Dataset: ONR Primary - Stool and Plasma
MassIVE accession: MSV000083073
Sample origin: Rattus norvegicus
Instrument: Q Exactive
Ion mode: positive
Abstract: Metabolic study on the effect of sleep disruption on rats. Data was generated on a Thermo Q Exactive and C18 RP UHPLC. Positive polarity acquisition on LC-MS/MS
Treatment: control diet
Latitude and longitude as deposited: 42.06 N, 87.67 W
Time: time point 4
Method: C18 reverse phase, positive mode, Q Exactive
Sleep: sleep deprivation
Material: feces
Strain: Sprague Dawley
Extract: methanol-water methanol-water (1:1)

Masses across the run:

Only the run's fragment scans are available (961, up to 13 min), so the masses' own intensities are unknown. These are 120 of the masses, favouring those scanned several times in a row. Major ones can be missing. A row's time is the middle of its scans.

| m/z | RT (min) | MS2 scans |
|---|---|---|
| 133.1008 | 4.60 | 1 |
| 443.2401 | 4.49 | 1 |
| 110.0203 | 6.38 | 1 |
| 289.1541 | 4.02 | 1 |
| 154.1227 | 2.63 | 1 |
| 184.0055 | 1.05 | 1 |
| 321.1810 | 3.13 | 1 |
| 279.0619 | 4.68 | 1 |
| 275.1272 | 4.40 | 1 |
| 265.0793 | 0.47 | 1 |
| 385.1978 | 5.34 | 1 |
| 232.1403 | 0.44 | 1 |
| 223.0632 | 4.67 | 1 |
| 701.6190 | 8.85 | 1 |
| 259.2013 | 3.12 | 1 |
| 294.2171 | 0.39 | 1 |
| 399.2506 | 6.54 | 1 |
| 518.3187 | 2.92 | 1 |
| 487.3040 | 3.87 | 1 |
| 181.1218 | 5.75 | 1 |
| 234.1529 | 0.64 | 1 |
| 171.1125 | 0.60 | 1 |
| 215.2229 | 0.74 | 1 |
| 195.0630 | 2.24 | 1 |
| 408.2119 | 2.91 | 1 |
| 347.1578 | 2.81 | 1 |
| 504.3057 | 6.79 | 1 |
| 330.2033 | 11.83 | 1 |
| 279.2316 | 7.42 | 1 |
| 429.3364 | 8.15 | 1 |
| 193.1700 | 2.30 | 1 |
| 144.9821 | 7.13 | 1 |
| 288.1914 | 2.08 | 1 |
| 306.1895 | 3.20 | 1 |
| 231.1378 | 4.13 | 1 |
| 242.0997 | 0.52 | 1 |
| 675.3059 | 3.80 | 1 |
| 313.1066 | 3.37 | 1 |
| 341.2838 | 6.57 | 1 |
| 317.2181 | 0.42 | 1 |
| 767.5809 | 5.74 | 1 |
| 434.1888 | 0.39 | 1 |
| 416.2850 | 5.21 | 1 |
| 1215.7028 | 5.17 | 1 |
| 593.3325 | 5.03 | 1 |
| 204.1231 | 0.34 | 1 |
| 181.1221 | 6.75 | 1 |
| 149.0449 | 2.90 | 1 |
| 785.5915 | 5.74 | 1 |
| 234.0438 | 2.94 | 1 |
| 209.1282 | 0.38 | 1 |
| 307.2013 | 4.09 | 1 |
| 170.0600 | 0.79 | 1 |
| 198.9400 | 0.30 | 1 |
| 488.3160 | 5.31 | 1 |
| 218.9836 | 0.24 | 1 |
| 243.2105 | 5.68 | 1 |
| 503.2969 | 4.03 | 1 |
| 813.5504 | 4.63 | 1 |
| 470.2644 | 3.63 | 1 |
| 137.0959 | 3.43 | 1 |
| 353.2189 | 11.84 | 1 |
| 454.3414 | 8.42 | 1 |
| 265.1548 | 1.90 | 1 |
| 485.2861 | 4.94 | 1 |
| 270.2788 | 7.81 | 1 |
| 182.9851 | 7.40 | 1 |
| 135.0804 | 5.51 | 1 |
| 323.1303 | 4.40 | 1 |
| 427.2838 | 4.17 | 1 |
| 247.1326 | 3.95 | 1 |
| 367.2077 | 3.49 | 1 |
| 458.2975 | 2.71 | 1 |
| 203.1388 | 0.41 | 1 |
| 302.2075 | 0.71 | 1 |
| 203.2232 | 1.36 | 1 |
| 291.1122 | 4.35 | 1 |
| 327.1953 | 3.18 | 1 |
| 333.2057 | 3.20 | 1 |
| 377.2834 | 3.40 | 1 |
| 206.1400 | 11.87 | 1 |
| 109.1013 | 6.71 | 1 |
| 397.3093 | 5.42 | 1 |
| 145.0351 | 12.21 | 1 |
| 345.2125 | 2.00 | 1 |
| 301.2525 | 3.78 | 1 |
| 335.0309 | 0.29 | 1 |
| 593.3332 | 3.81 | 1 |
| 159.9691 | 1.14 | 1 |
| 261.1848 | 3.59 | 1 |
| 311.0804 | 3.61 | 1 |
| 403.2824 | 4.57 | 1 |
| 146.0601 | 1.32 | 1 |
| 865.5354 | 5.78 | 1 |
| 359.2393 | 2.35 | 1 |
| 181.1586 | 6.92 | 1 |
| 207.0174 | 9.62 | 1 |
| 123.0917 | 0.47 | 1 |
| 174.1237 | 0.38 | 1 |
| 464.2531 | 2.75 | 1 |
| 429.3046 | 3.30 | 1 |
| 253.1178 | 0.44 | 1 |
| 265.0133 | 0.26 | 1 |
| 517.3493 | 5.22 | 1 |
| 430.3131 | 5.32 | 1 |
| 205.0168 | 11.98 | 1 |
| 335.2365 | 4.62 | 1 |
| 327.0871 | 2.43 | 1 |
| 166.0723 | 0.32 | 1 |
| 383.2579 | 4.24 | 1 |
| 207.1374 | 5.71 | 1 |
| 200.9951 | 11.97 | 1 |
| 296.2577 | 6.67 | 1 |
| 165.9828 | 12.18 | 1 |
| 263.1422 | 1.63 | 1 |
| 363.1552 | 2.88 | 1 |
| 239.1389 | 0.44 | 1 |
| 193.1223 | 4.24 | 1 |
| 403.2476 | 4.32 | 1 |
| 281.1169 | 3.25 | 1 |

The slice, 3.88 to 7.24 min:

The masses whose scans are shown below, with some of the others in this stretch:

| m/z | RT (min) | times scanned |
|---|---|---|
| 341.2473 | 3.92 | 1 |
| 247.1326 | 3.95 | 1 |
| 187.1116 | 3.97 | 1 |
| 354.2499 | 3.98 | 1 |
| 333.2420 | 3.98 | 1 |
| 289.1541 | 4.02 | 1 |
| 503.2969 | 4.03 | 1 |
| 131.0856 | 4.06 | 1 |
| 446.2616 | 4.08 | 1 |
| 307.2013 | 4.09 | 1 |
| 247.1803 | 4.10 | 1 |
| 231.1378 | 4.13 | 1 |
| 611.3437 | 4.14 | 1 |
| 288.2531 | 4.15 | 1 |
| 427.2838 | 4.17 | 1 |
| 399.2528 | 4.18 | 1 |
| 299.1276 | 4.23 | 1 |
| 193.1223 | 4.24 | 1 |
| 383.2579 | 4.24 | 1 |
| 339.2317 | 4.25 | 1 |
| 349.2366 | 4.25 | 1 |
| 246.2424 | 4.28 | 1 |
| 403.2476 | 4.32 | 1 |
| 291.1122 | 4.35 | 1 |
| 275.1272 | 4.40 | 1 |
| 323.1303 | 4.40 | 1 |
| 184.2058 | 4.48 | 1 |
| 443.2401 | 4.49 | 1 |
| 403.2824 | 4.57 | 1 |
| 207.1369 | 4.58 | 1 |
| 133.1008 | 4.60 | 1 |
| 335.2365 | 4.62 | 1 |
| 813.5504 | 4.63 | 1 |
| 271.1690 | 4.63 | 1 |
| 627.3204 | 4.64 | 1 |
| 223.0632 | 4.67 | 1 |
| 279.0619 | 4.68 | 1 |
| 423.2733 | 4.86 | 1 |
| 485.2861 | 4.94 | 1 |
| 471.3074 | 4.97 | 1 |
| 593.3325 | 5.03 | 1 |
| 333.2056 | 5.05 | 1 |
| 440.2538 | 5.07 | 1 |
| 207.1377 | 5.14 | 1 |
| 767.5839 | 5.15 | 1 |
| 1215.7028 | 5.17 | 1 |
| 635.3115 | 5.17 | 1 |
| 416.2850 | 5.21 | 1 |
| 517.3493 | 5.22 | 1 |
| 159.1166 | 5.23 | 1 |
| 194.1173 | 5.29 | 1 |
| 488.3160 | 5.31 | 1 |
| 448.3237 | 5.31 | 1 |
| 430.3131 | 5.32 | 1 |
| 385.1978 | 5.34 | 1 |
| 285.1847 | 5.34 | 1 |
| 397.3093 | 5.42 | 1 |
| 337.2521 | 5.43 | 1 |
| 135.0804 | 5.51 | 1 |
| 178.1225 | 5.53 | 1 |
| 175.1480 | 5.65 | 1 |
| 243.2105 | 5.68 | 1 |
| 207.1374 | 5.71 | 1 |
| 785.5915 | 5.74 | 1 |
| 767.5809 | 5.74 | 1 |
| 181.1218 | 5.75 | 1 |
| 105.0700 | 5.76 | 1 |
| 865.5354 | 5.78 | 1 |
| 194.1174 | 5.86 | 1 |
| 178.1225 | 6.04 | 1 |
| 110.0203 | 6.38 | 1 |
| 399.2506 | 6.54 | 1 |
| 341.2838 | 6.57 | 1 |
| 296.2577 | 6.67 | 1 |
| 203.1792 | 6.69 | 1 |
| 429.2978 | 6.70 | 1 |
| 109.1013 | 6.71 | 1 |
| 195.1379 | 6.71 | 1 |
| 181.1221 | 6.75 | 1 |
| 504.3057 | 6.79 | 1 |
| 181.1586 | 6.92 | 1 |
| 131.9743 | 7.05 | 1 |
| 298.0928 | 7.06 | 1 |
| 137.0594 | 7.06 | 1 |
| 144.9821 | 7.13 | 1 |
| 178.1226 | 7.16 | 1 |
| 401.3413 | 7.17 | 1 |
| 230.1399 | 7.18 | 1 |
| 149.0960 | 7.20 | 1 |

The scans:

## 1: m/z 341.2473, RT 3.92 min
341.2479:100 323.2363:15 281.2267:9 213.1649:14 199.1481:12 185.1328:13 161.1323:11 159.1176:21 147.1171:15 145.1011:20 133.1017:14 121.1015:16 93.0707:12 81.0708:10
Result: C23H33O2+; most likely C23H36O4 as [M+H-2H2O]+. No structure assigned.
Possible structures for C23H36O4 [M+H-2H2O]+ (probability):
8% CC(CC(=O)O)C1CCC2C3C=CC4CC(O)CCC4(C)C3CC(O)C12C
3% CC(CC(=O)O)C1C=CC2C3C(O)CC4CC(O)CCC4(C)C3CCC12C (in silico)
89% not listed
Peaks:
341.2479: C23H33O2+ (precursor)
281.2267: C21H29+ loss of C2H4O2
213.1649: C16H21+ loss of C7H12O2
199.1481: C15H19+ loss of C8H14O2
185.1328: C14H17+ loss of C9H16O2
161.1323: C12H17+ loss of C11H16O2
159.1176: C12H15+ loss of C11H18O2
147.1171: C11H15+ loss of C12H18O2
145.1011: C11H13+ loss of C12H20O2
133.1017: C10H13+
121.1015: C9H13+
93.0707: C7H9+
81.0708: C6H9+

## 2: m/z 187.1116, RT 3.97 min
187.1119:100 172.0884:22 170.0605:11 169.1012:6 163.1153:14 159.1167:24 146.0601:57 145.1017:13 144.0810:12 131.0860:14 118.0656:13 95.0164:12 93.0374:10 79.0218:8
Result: Composition C13H15O+; not identified further. A better scan would help confirm this.

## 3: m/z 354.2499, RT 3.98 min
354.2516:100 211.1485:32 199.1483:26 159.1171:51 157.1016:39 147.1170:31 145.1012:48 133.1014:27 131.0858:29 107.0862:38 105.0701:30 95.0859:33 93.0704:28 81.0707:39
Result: Ion formula probably C24H33O2+. What was isolated is the M+1 isotope of that ion.

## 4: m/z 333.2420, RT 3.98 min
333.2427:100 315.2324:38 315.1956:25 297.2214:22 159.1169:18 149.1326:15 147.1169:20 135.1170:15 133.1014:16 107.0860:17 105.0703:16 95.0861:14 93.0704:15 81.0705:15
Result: C21H33O3+; most likely C21H32O3 as [M+H]+. No structure assigned.
Peaks:
333.2427: C21H33O3+ (precursor)
315.2324: C21H31O2+ loss of H2O
297.2214: C21H29O+ loss of 2 H2O
159.1169: C12H15+ loss of C9H18O3
149.1326: C11H17+ loss of C10H16O3
147.1169: C11H15+ loss of C10H18O3
135.1170: C10H15+ loss of C11H18O3
133.1014: C10H13+
107.0860: C8H11+
105.0703: C8H9+
95.0861: C7H11+
93.0704: C7H9+
81.0705: C6H9+

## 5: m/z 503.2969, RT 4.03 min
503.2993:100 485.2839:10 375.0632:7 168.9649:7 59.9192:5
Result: Ion formula probably C27H44NaO7+.

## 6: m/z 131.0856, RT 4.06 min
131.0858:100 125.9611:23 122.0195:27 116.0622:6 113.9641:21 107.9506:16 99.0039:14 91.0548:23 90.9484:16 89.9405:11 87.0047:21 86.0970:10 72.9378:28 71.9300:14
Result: By mass alone: 91.0548 C7H7+. Possible markers: 91.0548 (benzyl or tropylium).

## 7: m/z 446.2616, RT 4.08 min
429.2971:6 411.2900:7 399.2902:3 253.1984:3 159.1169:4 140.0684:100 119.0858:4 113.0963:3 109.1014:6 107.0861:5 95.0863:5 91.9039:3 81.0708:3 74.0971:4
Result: By mass alone: 109.1014 C8H13+, 95.0863 C7H11+.

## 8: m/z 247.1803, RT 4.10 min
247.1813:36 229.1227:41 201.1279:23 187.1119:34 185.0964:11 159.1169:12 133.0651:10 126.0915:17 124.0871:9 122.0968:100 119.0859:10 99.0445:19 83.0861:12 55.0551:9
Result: Composition C15H23N2O+; not identified further. A better scan would help confirm this.
Peaks:
247.1813: C15H23N2O+ (precursor)
201.1279: C14H17O+ loss of CH6N2
187.1119: C13H15O+ loss of C2H8N2
159.1169: C12H15+ loss of C3H8N2O
133.0651: C9H9O+ loss of C6H14N2
126.0915: C7H12NO+ loss of C8H11N
122.0968: C8H12N+ loss of C7H11NO
119.0859: C9H11+ loss of C6H12N2O
83.0861: C6H11+ loss of C9H12N2O
55.0551: C4H7+ loss of C11H16N2O

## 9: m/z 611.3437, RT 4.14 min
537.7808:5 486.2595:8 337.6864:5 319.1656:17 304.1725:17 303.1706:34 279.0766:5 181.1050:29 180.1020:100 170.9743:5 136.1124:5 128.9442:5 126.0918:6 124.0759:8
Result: C33H47N4O7+; most likely C33H46N4O7 as [M+H]+. No structure assigned. Class: Tetrapyrroles and derivatives.
Peaks:
486.2595: C26H36N3O6+ loss of C7H11NO
319.1656: C17H23N2O4+
303.1706: C17H23N2O3+
279.0766: C16H11N2O3+
180.1020: C10H14NO2+
136.1124: C9H14N+
126.0918: C7H12NO+
124.0759: C7H10NO+

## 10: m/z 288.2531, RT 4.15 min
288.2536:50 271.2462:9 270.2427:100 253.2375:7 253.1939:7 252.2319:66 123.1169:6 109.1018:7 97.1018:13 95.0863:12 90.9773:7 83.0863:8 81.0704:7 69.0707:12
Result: Tentatively the lipid SPB 16:1;O3 (C16H33NO3, [M+H]+).
Peaks:
288.2536: C16H34NO3+ (precursor)
270.2427: C16H32NO2+ loss of H2O
252.2319: C16H30NO+ loss of 2 H2O
123.1169: C9H15+
109.1018: C8H13+
97.1018: C7H13+ loss of C9H21NO3
95.0863: C7H11+
83.0863: C6H11+
81.0704: C6H9+
69.0707: C5H9+

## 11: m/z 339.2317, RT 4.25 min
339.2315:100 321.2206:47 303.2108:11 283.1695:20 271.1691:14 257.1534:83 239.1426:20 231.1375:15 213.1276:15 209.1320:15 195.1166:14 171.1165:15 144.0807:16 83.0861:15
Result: Ion formula probably C23H31O2+.
Peaks:
339.2315: C23H31O2+ (precursor)
303.2108: C23H27+ loss of 2 H2O
283.1695: C19H23O2+ loss of C4H8
271.1691: C18H23O2+ loss of C5H8
257.1534: C17H21O2+ loss of C6H10
239.1426: C17H19O+ loss of C6H12O
231.1375: C15H19O2+ loss of C8H12
213.1276: C15H17O+ loss of C8H14O
209.1320: C16H17+ loss of C7H14O2
195.1166: C15H15+ loss of C8H16O2
171.1165: C13H15+ loss of C10H16O2
83.0861: C6H11+

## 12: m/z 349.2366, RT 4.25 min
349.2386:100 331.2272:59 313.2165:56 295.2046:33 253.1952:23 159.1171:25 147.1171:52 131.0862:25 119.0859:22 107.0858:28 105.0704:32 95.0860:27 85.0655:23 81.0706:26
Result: [M+H]+ of C21H32O4; a weak lead is Alfadolone, CC12CC(=O)C3C(CCC4CC(O)CCC43C)C1CCC2C(=O)CO or something close to it.
Possible structures for C21H32O4 [M+H]+ (probability):
23% Alfadolone, CC12CC(=O)C3C(CCC4CC(O)CCC43C)C1CCC2C(=O)CO
20% CC(=O)C1(O)CCC2C3CCC4CC(O)CCC4(C)C3C(=O)CC21C
7% CC(=O)C1CCC2C3CCC4CC(O)C(O)CC4(C)C3C(=O)CC12C
50% not listed
Peaks:
349.2386: C21H33O4+ (precursor)
331.2272: C21H31O3+ loss of H2O
313.2165: C21H29O2+ loss of 2 H2O
253.1952: C19H25+
159.1171: C12H15+ loss of C9H18O4
147.1171: C11H15+
131.0862: C10H11+
119.0859: C9H11+
107.0858: C8H11+
105.0704: C8H9+
95.0860: C7H11+
85.0655: C5H9O+
81.0706: C6H9+

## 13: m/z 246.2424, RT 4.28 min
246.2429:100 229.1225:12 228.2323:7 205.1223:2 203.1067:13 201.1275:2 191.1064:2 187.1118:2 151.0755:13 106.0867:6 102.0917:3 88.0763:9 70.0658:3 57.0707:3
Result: Composition C14H32NO2+; not identified further.

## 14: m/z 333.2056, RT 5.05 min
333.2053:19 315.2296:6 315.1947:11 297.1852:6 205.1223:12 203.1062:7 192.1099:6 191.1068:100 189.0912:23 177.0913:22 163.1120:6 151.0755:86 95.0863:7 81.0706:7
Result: C20H29O4+; most likely C20H28O4 as [M+H]+. No structure assigned.
Possible structures for C20H28O4 [M+H]+ (probability):
39% 7'-carboxy-gamma-tocotrienol, CC(=CCCC1(C)CCc2cc(O)c(C)c(C)c2O1)CCC(=O)O
11% CCOC(=O)C(C)=CCCC1(C)CCc2cc(O)c(C)c(C)c2O1
50% not listed
Peaks:
333.2053: C20H29O4+ (precursor)
297.1852: C20H25O2+ loss of 2 H2O
205.1223: C13H17O2+ loss of C7H12O2
203.1062: C13H15O2+ loss of C7H14O2
191.1068: C12H15O2+ loss of C8H14O2
189.0912: C12H13O2+ loss of C8H16O2
177.0913: C11H13O2+ loss of C9H16O2
163.1120: C11H15O+ loss of C9H14O3
151.0755: C9H11O2+ loss of C11H18O2
95.0863: C7H11+
81.0706: C6H9+

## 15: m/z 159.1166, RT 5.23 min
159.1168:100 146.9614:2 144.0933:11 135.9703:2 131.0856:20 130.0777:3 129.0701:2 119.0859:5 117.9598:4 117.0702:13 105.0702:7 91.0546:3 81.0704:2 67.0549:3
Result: Composition C12H15+; not identified further.
Peaks:
159.1168: C12H15+ (precursor)
144.0933: C11H12+•
131.0856: C10H11+ loss of C2H4
130.0777: C10H10+•
129.0701: C10H9+ loss of C2H6
119.0859: C9H11+ loss of C3H4
117.0702: C9H9+ loss of C3H6
105.0702: C8H9+ loss of C4H6
91.0546: C7H7+ loss of C5H8
81.0704: C6H9+ loss of C6H6
67.0549: C5H7+ loss of C7H8

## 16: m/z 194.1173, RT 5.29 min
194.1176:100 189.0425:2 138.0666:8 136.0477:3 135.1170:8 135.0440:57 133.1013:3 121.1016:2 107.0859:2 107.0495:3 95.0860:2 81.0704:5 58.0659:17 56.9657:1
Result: Composition C11H16NO2+; not identified further.
Peaks:
194.1176: C11H16NO2+ (precursor)
135.1170: C10H15+ loss of CHNO2
135.0440: C8H7O2+ loss of C3H9N
133.1013: C10H13+ loss of CH3NO2
107.0495: C7H7O+ loss of C4H9NO
95.0860: C7H11+ loss of C4H5NO2
81.0704: C6H9+ loss of C5H7NO2
58.0659: C3H8N+ loss of C8H8O2

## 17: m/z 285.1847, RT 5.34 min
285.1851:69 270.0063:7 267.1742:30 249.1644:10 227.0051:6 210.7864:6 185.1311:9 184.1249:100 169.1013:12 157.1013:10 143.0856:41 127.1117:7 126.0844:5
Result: Composition C19H25O2+; not identified further.
Peaks:
285.1851: C19H25O2+ (precursor)
267.1742: C19H23O+ loss of H2O
249.1644: C19H21+ loss of 2 H2O
184.1249: C14H16+•
169.1013: C13H13+ loss of C6H12O2
157.1013: C12H13+ loss of C7H12O2
143.0856: C11H11+ loss of C8H14O2
127.1117: C8H15O+ loss of C11H10O

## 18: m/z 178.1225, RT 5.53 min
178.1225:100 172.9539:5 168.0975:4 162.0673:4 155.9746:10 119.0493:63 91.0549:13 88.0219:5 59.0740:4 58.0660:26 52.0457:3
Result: Composition C11H16NO+; not identified further.
Possible structures for C11H16NO [M]+ (probability):
34% (3-formylphenyl)methyl-trimethylazanium, C[N+](C)(C)Cc1cccc(C=O)c1
27% (2-formylphenyl)methyl-trimethylazanium, C[N+](C)(C)Cc1ccccc1C=O
16% trimethyl(phenacyl)azanium, C[N+](C)(C)CC(=O)c1ccccc1
4% (4-formylphenyl)methyl-trimethylazanium, C[N+](C)(C)Cc1ccc(C=O)cc1
19% not listed
Peaks:
178.1225: C11H16NO+ (precursor)
119.0493: C8H7O+ loss of C3H9N
91.0549: C7H7+ loss of C4H9NO
58.0660: C3H8N+ loss of C8H8O

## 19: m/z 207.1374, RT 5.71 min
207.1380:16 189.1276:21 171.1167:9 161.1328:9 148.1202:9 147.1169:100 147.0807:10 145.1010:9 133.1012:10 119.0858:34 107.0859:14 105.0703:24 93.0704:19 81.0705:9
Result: Composition C13H19O2+; not identified further.
Peaks:
207.1380: C13H19O2+ (precursor)
189.1276: C13H17O+ loss of H2O
171.1167: C13H15+ loss of 2 H2O
161.1328: C12H17+ loss of CH2O2
147.1169: C11H15+ loss of C2H4O2
147.0807: C10H11O+ loss of C3H8O
145.1010: C11H13+ loss of C2H6O2
133.1012: C10H13+ loss of C3H6O2
119.0858: C9H11+ loss of C4H8O2
107.0859: C8H11+ loss of C5H8O2
105.0703: C8H9+ loss of C5H10O2
93.0704: C7H9+ loss of C6H10O2
81.0705: C6H9+ loss of C7H10O2

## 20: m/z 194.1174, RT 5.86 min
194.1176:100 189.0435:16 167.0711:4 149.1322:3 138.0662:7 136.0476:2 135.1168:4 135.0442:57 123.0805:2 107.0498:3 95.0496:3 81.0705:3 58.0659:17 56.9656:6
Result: Composition C11H16NO2+; not identified further.
Peaks:
194.1176: C11H16NO2+ (precursor)
135.1168: C10H15+ loss of CHNO2
135.0442: C8H7O2+ loss of C3H9N
107.0498: C7H7O+ loss of C4H9NO
95.0496: C6H7O+ loss of C5H9NO
81.0705: C6H9+ loss of C5H7NO2
58.0659: C3H8N+ loss of C8H8O2

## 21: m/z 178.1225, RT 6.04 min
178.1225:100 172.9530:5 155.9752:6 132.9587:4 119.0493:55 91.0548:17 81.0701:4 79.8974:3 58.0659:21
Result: Composition C11H16NO+; not identified further.
Possible structures for C11H16NO [M]+ (probability):
34% (3-formylphenyl)methyl-trimethylazanium, C[N+](C)(C)Cc1cccc(C=O)c1
27% (2-formylphenyl)methyl-trimethylazanium, C[N+](C)(C)Cc1ccccc1C=O
16% trimethyl(phenacyl)azanium, C[N+](C)(C)CC(=O)c1ccccc1
4% (4-formylphenyl)methyl-trimethylazanium, C[N+](C)(C)Cc1ccc(C=O)cc1
19% not listed
Peaks:
178.1225: C11H16NO+ (precursor)
119.0493: C8H7O+ loss of C3H9N
91.0548: C7H7+ loss of C4H9NO
81.0701: C6H9+ loss of C5H7NO
58.0659: C3H8N+ loss of C8H8O

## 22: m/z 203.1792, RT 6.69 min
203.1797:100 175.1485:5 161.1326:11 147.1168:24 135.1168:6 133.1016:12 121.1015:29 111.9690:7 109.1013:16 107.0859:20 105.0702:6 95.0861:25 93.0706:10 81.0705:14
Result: Composition C15H23+; not identified further.
Peaks:
203.1797: C15H23+ (precursor)
175.1485: C13H19+ loss of C2H4
161.1326: C12H17+ loss of C3H6
147.1168: C11H15+ loss of C4H8
135.1168: C10H15+ loss of C5H8
133.1016: C10H13+ loss of C5H10
121.1015: C9H13+ loss of C6H10
109.1013: C8H13+ loss of C7H10
107.0859: C8H11+ loss of C7H12
105.0702: C8H9+ loss of C7H14
95.0861: C7H11+ loss of C8H12
93.0706: C7H9+ loss of C8H14
81.0705: C6H9+ loss of C9H14

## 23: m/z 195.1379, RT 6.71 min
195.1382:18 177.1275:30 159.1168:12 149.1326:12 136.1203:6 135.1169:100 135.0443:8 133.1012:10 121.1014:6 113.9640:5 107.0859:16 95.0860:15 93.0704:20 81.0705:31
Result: Composition C12H19O2+; not identified further.
Peaks:
195.1382: C12H19O2+ (precursor)
177.1275: C12H17O+ loss of H2O
159.1168: C12H15+ loss of 2 H2O
149.1326: C11H17+ loss of CH2O2
135.1169: C10H15+ loss of C2H4O2
133.1012: C10H13+ loss of C2H6O2
121.1014: C9H13+ loss of C3H6O2
107.0859: C8H11+ loss of C4H8O2
95.0860: C7H11+ loss of C5H8O2
93.0704: C7H9+ loss of C5H10O2
81.0705: C6H9+ loss of C6H10O2

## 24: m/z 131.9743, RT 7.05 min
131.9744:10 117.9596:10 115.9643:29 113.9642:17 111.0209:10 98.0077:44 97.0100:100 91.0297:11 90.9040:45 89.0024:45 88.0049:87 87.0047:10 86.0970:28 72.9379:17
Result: Precursor loses H2O to 113.9642.

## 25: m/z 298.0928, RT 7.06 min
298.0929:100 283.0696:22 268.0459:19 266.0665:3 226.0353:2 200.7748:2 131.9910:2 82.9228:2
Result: Precursor loses CH4O to 266.0665. Tentative formulas, best first: C14H20NO2S2+ 0.86; C13H16NO7+ 0.14. If right, neutral C14H19NO2S2, [M+H]+. Assuming C14H20NO2S2+: fragment formulas: 268.0459 C12H14NO2S2+, 266.0665 C13H16NOS2+, 226.0353 C10H12NOS2+.

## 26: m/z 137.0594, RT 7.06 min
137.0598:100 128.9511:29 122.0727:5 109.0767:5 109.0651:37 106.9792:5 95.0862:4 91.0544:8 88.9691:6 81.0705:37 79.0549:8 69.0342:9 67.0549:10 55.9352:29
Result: Composition C8H9O2+; not identified further.
Possible structures for C8H8O2 [M+H]+ (probability):
7% 2,5-Dimethyl-1,4-benzoquinone, CC1=CC(=O)C(C)=CC1=O
5% Phenylacetic acid, O=C(O)Cc1ccccc1
88% not listed
Peaks:
137.0598: C8H9O2+ (precursor)
109.0651: C7H9O+ loss of CO
91.0544: C7H7+ loss of CH2O2
81.0705: C6H9+ loss of C2O2
79.0549: C6H7+ loss of C2H2O2
69.0342: C4H5O+ loss of C4H4O
67.0549: C5H7+ loss of C3H2O2

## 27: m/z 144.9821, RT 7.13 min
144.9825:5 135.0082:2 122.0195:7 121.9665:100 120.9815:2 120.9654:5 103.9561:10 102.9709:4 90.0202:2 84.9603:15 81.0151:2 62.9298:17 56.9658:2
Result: Likely inorganic or metal-containing ion.

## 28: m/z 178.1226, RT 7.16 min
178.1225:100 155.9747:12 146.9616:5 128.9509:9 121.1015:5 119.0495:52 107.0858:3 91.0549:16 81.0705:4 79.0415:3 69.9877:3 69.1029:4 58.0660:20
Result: C11H16NO+; most likely C11H16NO as [M]+. No structure assigned.
Possible structures for C11H16NO [M]+ (probability):
35% (2-formylphenyl)methyl-trimethylazanium, C[N+](C)(C)Cc1ccccc1C=O
14% trimethyl(phenacyl)azanium, C[N+](C)(C)CC(=O)c1ccccc1
12% (3-formylphenyl)methyl-trimethylazanium, C[N+](C)(C)Cc1cccc(C=O)c1
10% (4-formylphenyl)methyl-trimethylazanium, C[N+](C)(C)Cc1ccc(C=O)cc1
29% not listed
Peaks:
178.1225: C11H16NO+ (precursor)
121.1015: C9H13+ loss of C2H3NO
119.0495: C8H7O+ loss of C3H9N
107.0858: C8H11+ loss of C3H5NO
91.0549: C7H7+ loss of C4H9NO
81.0705: C6H9+ loss of C5H7NO
58.0660: C3H8N+ loss of C8H8O

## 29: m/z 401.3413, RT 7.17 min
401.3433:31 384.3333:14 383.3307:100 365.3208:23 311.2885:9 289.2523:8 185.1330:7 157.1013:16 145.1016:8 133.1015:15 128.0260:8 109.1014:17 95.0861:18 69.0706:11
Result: C27H45O2+; most likely C27H44O2 as [M+H]+. No structure assigned. Class: Steroids and steroid derivatives.
Possible structures for C27H44O2 [M+H]+ (probability):
26% Colestolone, CC(C)CCCC(C)C1CC(=O)C2=C3CCC4CC(O)CCC4(C)C3CCC21C
8% Cholesta-5,7-diene-1,3-diol, CC(C)CCCC(C)C1CCC2C3=CC=C4CC(O)CC(O)C4(C)C3CCC21C
8% 7-Dehydrocholesterol 5,6-oxide, CC(C)CCCC(C)C1CCC2C3=CC4OC45CC(O)CCC5(C)C3CCC21C
7% 25-Hydroxytachysterol 3, CC1=C(C=CC2=CCCC3(C)C2CCC3C(C)CCCC(C)(C)O)CC(O)CC1
7% CC1=C(C=CC2=CCCC3(C)C2CCC3C(C)CCCC(C)C)CC(O)CC1O
44% not listed
Peaks:
401.3433: C27H45O2+ (precursor)
383.3307: C27H43O+ loss of H2O
365.3208: C27H41+ loss of 2 H2O
289.2523: C20H33O+ loss of C7H12O
185.1330: C14H17+
157.1013: C12H13+
145.1016: C11H13+
133.1015: C10H13+
109.1014: C8H13+
95.0861: C7H11+
69.0706: C5H9+

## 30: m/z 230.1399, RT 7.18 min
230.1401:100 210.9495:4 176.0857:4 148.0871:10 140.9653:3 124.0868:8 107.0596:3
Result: Composition C12H16N5+; not identified further. A better scan would help confirm this.
Peaks:
230.1401: C12H16N5+ (precursor)
148.0871: C8H10N3+ loss of C4H6N2
124.0868: C6H10N3+ loss of C6H6N2
107.0596: C6H7N2+ loss of C6H9N3

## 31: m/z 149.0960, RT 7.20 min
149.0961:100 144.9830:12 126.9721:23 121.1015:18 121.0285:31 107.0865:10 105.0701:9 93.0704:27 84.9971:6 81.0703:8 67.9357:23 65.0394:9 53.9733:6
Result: Composition C10H13O+; not identified further.

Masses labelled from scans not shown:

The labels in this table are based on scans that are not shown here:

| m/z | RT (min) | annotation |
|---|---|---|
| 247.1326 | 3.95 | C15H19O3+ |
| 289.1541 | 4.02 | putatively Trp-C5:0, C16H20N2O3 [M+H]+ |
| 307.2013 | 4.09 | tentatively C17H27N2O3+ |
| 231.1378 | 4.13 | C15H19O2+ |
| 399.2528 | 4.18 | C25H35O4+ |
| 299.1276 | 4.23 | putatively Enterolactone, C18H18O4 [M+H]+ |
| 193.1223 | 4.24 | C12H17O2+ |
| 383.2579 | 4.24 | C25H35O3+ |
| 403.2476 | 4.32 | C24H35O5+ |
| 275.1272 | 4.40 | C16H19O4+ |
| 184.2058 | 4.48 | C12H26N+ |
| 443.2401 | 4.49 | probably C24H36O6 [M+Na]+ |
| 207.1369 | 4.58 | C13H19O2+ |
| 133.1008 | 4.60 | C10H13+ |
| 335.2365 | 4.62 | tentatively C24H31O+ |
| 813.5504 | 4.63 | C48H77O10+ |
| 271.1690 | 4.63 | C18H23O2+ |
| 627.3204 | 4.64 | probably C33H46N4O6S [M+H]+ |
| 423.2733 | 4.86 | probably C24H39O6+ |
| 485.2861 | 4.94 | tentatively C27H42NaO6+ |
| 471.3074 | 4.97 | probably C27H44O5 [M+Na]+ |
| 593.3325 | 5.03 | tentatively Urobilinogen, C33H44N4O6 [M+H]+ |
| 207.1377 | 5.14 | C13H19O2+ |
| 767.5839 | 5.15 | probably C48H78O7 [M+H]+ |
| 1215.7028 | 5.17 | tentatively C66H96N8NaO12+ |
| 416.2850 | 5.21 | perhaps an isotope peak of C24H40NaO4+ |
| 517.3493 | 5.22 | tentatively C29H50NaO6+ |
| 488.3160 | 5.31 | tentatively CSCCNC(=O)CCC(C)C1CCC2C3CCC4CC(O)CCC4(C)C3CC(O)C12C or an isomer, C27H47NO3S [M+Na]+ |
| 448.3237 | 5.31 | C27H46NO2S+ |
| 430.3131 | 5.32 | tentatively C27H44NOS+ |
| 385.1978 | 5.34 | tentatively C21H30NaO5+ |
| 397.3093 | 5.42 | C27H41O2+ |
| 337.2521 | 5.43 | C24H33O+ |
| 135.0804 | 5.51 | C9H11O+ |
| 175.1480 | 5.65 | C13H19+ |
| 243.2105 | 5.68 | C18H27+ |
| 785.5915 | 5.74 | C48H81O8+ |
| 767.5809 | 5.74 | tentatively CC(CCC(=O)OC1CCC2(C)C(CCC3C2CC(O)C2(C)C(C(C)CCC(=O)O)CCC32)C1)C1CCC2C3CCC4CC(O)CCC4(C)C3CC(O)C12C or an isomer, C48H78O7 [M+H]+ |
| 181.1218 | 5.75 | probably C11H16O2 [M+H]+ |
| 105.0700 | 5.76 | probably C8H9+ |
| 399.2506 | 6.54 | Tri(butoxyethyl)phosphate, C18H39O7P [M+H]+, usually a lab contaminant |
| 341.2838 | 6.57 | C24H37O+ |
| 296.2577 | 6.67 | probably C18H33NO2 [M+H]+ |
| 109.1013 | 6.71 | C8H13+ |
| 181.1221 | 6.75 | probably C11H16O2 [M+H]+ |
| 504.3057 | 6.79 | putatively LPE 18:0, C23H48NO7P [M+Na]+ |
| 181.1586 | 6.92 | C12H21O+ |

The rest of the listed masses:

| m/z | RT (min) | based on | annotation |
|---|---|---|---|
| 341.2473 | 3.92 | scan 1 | probably C23H36O4 [M+H-2H2O]+ |
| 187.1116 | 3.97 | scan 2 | probably C13H15O+ |
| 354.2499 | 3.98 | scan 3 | perhaps an isotope peak of C24H33O2+ |
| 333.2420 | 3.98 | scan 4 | probably C21H32O3 [M+H]+ |
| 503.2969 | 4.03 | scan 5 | tentatively C27H44NaO7+ |
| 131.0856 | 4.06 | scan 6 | unknown |
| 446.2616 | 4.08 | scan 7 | unknown |
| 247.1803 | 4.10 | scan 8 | probably C15H23N2O+ |
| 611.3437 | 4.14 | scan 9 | probably C33H46N4O7 [M+H]+ |
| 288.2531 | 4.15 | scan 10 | tentatively SPB 16:1;O3, C16H33NO3 [M+H]+ |
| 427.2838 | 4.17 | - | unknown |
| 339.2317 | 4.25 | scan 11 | tentatively C23H31O2+ |
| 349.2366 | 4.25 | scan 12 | tentatively Alfadolone or an isomer, C21H32O4 [M+H]+ |
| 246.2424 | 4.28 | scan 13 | probably C14H32NO2+ |
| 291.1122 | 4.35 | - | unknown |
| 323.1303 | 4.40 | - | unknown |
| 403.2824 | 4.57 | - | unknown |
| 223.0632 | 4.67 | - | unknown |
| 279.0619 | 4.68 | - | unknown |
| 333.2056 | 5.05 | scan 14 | probably C20H28O4 [M+H]+ |
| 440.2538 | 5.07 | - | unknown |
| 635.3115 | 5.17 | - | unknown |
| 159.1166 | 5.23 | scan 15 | C12H15+ |
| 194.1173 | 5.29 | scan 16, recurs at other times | C11H16NO2+ (perhaps background, or a peak's tail) |
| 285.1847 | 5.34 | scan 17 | C19H25O2+ |
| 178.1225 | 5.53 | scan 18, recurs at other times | C11H16NO+ (perhaps background, or a peak's tail) |
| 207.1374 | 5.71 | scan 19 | C13H19O2+ |
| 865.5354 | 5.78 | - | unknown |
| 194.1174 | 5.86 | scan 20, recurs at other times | C11H16NO2+ (perhaps background, or a peak's tail) |
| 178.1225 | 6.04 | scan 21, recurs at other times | C11H16NO+ (perhaps background, or a peak's tail) |
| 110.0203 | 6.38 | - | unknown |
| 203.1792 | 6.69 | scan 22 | C15H23+ |
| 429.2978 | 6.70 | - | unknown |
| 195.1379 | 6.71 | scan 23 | C12H19O2+ |
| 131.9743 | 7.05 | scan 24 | unknown |
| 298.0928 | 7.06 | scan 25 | unknown |
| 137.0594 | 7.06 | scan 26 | C8H9O2+ |
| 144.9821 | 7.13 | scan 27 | probably an inorganic or metal-containing ion |
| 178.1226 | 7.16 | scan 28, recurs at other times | probably C11H16NO [M]+ (perhaps background, or a peak's tail) |
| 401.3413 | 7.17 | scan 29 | probably C27H44O2 [M+H]+ |
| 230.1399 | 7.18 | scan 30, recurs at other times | probably C12H16N5+ (perhaps background, or a peak's tail) |
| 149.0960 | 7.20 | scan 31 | probably C10H13O+ |